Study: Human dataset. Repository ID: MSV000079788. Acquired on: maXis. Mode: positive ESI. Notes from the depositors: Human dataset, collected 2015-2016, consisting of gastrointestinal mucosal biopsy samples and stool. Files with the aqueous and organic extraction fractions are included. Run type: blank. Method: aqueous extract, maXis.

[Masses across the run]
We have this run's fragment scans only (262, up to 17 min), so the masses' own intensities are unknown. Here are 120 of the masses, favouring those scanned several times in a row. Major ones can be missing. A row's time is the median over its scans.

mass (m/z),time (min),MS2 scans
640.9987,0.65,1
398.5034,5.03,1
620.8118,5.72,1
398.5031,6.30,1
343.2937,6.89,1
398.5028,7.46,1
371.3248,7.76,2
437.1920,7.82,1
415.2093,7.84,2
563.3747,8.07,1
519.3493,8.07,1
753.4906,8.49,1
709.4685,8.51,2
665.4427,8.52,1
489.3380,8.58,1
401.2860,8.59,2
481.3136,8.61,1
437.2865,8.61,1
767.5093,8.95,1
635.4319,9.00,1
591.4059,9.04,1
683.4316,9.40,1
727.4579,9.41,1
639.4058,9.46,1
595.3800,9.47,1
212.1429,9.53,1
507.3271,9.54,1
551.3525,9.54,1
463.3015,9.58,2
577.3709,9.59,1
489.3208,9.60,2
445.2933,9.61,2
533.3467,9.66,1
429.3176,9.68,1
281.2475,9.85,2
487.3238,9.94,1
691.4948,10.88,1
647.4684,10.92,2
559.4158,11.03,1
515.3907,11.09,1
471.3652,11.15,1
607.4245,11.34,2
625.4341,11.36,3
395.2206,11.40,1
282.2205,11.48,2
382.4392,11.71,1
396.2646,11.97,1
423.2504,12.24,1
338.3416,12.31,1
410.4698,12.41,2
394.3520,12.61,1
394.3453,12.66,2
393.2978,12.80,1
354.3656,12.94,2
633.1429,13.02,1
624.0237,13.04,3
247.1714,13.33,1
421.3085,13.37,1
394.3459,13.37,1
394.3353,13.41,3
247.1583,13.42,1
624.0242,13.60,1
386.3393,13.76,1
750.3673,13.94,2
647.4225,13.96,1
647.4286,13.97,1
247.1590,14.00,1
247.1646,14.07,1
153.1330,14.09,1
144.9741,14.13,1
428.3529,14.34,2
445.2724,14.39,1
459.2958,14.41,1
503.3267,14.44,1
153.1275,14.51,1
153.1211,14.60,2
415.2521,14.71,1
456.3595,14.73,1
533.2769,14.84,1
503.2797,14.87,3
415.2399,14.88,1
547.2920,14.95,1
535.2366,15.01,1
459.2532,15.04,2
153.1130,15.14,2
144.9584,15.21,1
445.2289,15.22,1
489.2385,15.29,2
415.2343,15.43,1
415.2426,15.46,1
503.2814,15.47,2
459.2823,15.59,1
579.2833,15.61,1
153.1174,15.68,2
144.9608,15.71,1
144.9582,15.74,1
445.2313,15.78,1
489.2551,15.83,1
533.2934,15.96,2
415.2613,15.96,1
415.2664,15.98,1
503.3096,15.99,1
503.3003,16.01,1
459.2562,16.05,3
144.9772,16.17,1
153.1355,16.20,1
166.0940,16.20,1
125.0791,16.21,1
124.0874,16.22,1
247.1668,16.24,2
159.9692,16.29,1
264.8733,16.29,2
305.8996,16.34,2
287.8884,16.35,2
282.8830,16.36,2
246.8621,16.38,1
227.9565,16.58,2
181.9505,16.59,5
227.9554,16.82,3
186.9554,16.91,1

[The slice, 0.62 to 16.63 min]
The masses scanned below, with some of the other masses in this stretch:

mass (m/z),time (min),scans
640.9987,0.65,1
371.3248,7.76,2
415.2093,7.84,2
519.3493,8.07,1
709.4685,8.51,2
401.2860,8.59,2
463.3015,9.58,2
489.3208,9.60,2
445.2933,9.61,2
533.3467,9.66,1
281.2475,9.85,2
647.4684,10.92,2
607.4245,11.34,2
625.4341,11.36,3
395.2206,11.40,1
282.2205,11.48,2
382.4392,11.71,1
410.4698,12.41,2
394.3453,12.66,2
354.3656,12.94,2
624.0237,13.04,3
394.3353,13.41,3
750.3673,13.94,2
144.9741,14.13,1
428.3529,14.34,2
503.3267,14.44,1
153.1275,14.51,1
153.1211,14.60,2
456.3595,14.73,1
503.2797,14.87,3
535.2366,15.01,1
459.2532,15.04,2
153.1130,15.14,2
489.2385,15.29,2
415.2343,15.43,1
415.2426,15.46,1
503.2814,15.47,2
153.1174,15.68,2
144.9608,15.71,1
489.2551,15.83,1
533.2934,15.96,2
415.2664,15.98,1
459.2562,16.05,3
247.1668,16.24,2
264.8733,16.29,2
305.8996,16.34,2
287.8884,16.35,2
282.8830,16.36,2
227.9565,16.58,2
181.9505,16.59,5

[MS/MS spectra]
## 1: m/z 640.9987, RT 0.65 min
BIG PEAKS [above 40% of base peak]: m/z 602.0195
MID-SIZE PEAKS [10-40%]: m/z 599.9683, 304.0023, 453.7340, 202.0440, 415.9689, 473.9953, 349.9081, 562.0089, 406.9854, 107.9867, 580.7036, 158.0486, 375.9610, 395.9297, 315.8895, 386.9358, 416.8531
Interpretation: Tentative composition C22H19BrN8NaO5S2+. (p = 0.57).
Assigned peaks:
  m/z 599.9683 C20H16BrN7NaO5S2+ loss of C2H3N
  m/z 107.9867 C3H3NNaS+

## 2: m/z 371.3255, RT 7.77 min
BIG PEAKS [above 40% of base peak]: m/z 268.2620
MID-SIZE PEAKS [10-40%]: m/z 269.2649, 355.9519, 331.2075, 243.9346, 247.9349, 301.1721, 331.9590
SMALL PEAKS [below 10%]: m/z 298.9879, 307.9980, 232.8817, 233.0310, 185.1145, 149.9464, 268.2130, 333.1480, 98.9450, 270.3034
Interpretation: Tentative composition C21H43N2O3+. Much of the strong signal is not assigned to this ion.

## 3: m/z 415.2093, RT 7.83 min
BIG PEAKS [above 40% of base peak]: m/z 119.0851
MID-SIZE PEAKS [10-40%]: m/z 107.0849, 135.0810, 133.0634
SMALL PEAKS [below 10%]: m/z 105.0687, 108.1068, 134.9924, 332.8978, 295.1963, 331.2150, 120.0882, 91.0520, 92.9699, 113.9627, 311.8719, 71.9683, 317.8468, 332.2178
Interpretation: C24H31O6+; most likely C24H30O6 as [M+H]+. No structure assigned. This scan alone may not settle the call. (p = 0.75).
Assigned peaks:
  m/z 135.0810 C9H11O+
  m/z 134.9924 C3H3O6+
  m/z 133.0634 C9H9O+
  m/z 119.0851 C9H11+
  m/z 107.0849 C8H11+
  m/z 105.0687 C8H9+

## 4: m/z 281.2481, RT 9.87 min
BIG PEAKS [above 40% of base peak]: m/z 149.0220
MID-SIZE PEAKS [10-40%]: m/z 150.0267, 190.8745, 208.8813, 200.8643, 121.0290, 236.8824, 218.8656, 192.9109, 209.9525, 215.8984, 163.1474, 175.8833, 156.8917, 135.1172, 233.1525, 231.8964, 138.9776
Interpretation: Tentative composition C18H33O2+. This scan alone may not settle the call. Much of the strong signal is not assigned to this ion.

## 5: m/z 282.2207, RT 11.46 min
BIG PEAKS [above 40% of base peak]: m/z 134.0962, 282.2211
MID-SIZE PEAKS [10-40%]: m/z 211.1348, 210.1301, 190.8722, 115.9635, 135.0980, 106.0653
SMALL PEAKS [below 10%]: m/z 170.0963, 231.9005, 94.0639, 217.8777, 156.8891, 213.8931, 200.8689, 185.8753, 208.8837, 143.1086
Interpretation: Likely DBDPA, CC(C)(C)c1ccc(Nc2ccc(C(C)(C)C)cc2)cc1 or a close isomer (C20H27N, [M+H]+). (p = 0.71).
Assigned peaks:
  m/z 282.2211 C20H28N+ precursor
  m/z 170.0963 C12H12N+
  m/z 134.0962 C9H12N+
  m/z 106.0653 C7H8N+
  m/z 94.0639 C6H8N+
Structure candidates for C20H27N [M+H]+, most likely first:
  DBDPA, CC(C)(C)c1ccc(Nc2ccc(C(C)(C)C)cc2)cc1 (43%)
  N-phenyl-4-(2,4,4-trimethylpentan-2-yl)aniline, CC(C)(C)CC(C)(C)c1ccc(Nc2ccccc2)cc1 (15%)
  something else (42%)

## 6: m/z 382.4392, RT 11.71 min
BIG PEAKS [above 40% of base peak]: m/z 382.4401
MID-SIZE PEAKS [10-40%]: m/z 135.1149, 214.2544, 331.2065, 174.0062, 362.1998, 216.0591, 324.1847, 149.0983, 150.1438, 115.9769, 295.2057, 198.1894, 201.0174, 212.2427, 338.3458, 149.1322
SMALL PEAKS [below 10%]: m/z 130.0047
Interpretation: Tentative composition C26H56N+. Much of the strong signal is not assigned to this ion.

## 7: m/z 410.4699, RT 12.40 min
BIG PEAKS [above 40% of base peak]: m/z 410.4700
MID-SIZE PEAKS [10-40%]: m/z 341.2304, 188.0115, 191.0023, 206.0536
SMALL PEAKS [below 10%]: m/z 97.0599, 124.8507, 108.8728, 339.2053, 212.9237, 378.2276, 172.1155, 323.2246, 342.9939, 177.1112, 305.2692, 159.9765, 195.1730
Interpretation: Tentative composition C28H60N+. This scan alone may not settle the call.

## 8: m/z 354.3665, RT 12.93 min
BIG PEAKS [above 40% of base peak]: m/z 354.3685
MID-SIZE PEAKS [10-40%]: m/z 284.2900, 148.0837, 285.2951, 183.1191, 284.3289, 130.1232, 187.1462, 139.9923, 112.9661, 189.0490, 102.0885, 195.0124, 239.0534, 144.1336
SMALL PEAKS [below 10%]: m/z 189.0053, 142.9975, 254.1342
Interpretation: Formula: undetermined. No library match.

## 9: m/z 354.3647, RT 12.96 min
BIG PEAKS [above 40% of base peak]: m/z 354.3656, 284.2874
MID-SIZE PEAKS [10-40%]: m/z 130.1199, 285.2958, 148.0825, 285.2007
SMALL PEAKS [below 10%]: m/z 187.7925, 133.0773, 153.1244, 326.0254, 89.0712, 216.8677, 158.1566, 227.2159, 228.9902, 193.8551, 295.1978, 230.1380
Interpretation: Formula: undetermined. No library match.

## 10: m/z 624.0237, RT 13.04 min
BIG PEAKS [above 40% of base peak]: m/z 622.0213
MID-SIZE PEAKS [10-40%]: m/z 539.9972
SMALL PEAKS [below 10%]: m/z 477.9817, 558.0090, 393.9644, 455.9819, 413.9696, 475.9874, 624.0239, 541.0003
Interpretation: Likely inorganic or metal-containing ion. This scan alone may not settle the call. (p = 0.75)

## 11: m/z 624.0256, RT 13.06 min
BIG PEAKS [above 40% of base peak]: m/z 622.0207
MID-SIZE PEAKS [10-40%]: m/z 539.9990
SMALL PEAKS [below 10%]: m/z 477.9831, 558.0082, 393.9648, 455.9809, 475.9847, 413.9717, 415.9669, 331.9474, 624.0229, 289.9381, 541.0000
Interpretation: Likely inorganic or metal-containing ion. This scan alone may not settle the call. (p = 0.61)

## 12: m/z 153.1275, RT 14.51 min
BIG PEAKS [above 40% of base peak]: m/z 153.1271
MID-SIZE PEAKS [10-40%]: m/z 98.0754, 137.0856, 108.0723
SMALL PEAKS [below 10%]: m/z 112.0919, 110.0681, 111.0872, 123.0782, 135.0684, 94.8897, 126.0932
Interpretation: Tentative composition C10H17O+.

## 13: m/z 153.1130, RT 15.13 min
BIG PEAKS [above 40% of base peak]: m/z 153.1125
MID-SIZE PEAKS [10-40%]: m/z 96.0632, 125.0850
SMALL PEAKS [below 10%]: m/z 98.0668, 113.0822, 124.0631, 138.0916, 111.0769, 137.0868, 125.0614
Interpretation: Tentative composition C7H13N4+.

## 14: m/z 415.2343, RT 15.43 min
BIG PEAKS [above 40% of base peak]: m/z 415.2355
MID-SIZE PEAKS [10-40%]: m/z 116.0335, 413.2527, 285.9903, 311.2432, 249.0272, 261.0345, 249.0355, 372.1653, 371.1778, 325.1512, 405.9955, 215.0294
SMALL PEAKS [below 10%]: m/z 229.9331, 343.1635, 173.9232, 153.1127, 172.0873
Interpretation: Formula: undetermined. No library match.

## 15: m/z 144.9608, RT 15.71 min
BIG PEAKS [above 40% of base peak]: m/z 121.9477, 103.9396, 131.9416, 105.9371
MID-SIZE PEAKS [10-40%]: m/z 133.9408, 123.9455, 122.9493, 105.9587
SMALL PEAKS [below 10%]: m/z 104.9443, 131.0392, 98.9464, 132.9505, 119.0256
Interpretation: Likely inorganic or metal-containing ion. (p = 0.80)

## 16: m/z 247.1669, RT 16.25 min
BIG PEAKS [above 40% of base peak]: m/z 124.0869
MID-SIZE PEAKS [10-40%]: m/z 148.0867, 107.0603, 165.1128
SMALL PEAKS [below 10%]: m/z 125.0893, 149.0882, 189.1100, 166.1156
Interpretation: Tentative composition C12H19N6+. (p = 0.74).
Assigned peaks:
  m/z 165.1128 C8H13N4+ loss of C4H6N2
  m/z 148.0867 C8H10N3+ loss of C4H9N3
  m/z 124.0869 C6H10N3+
  m/z 107.0603 C6H7N2+

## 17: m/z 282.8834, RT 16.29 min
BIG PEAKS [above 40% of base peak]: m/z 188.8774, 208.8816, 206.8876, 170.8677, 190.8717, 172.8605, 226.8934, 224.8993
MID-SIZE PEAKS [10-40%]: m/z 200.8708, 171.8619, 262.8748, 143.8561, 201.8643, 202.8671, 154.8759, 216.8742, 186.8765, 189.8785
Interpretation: Likely inorganic or metal-containing ion. This scan alone may not settle the call. (p = 0.78)

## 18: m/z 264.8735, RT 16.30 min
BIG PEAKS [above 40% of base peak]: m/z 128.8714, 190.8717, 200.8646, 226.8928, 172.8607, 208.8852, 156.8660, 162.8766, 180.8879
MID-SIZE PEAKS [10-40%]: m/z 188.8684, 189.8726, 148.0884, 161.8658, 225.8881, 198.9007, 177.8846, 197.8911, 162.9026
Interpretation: Likely inorganic or metal-containing ion. This scan alone may not settle the call. (p = 0.78)

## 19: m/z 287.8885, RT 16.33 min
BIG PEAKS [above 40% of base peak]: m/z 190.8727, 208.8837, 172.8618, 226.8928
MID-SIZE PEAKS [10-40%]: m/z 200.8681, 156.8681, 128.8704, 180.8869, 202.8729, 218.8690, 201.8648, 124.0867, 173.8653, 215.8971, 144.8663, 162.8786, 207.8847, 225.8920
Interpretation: Likely inorganic or metal-containing ion. (p = 0.80)

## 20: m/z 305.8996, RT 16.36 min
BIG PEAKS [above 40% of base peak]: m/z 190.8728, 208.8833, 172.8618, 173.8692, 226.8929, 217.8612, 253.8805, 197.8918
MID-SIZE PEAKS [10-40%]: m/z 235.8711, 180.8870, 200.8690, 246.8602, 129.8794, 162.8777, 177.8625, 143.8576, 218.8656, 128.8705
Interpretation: Likely inorganic or metal-containing ion. (p = 0.80)

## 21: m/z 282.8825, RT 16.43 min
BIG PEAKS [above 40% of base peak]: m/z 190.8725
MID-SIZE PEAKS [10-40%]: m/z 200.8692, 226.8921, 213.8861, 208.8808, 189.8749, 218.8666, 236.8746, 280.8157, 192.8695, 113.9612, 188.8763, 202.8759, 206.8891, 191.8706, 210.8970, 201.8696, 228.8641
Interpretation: Likely inorganic or metal-containing ion. This scan alone may not settle the call. (p = 0.78)

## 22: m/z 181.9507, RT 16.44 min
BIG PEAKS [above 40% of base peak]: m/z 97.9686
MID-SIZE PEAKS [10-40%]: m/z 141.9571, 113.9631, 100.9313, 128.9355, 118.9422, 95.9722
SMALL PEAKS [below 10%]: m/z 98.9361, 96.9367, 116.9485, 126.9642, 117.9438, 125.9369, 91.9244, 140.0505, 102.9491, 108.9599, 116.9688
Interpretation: Likely inorganic or metal-containing ion. (p = 0.80)

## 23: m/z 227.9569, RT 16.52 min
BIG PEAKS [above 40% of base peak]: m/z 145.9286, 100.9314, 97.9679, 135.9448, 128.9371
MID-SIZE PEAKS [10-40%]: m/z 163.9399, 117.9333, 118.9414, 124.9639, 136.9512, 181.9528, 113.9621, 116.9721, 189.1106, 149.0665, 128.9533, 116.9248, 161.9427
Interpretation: Mass differences fit CH2O2 to 181.9528, CH2O2 + H2O to 163.9399. Formula: undetermined. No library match.

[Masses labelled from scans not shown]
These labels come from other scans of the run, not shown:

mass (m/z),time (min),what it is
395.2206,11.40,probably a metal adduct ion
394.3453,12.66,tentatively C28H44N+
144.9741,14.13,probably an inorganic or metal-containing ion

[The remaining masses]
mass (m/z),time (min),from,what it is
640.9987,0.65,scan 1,tentatively C22H19BrN8NaO5S2+
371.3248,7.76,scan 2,tentatively C21H43N2O3+ (the spectrum may be mixed)
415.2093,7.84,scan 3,probably C24H30O6 [M+H]+
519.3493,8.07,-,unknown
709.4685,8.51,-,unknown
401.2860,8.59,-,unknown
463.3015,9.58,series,"probably a PEG-type polymer or detergent, one of a series 44.026 Da apart in neutral mass"
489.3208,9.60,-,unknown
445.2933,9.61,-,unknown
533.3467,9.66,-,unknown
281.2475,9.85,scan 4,tentatively C18H33O2+ (the spectrum may be mixed)
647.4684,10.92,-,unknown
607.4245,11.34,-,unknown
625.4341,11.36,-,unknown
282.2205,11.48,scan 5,"likely DBDPA or an isomer, C20H27N [M+H]+, usually a lab contaminant"
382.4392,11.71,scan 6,tentatively C26H56N+ (the spectrum may be mixed)
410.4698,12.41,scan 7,tentatively C28H60N+
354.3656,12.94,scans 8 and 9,unknown
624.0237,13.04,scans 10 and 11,probably an inorganic or metal-containing ion
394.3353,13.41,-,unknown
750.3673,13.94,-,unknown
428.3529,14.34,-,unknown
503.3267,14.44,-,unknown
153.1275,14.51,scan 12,tentatively C10H17O+
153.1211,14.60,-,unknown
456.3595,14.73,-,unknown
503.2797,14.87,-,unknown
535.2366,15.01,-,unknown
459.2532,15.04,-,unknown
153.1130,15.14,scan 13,tentatively C7H13N4+
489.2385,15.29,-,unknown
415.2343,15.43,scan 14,unknown
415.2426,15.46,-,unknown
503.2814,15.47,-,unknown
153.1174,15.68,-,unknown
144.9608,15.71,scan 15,probably an inorganic or metal-containing ion
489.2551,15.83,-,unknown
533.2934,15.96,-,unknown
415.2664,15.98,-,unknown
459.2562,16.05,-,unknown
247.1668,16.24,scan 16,tentatively C12H19N6+
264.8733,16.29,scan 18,probably an inorganic or metal-containing ion
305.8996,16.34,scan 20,probably an inorganic or metal-containing ion
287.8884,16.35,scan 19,probably an inorganic or metal-containing ion
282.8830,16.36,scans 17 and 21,probably an inorganic or metal-containing ion
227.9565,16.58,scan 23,unknown
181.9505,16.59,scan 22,probably an inorganic or metal-containing ion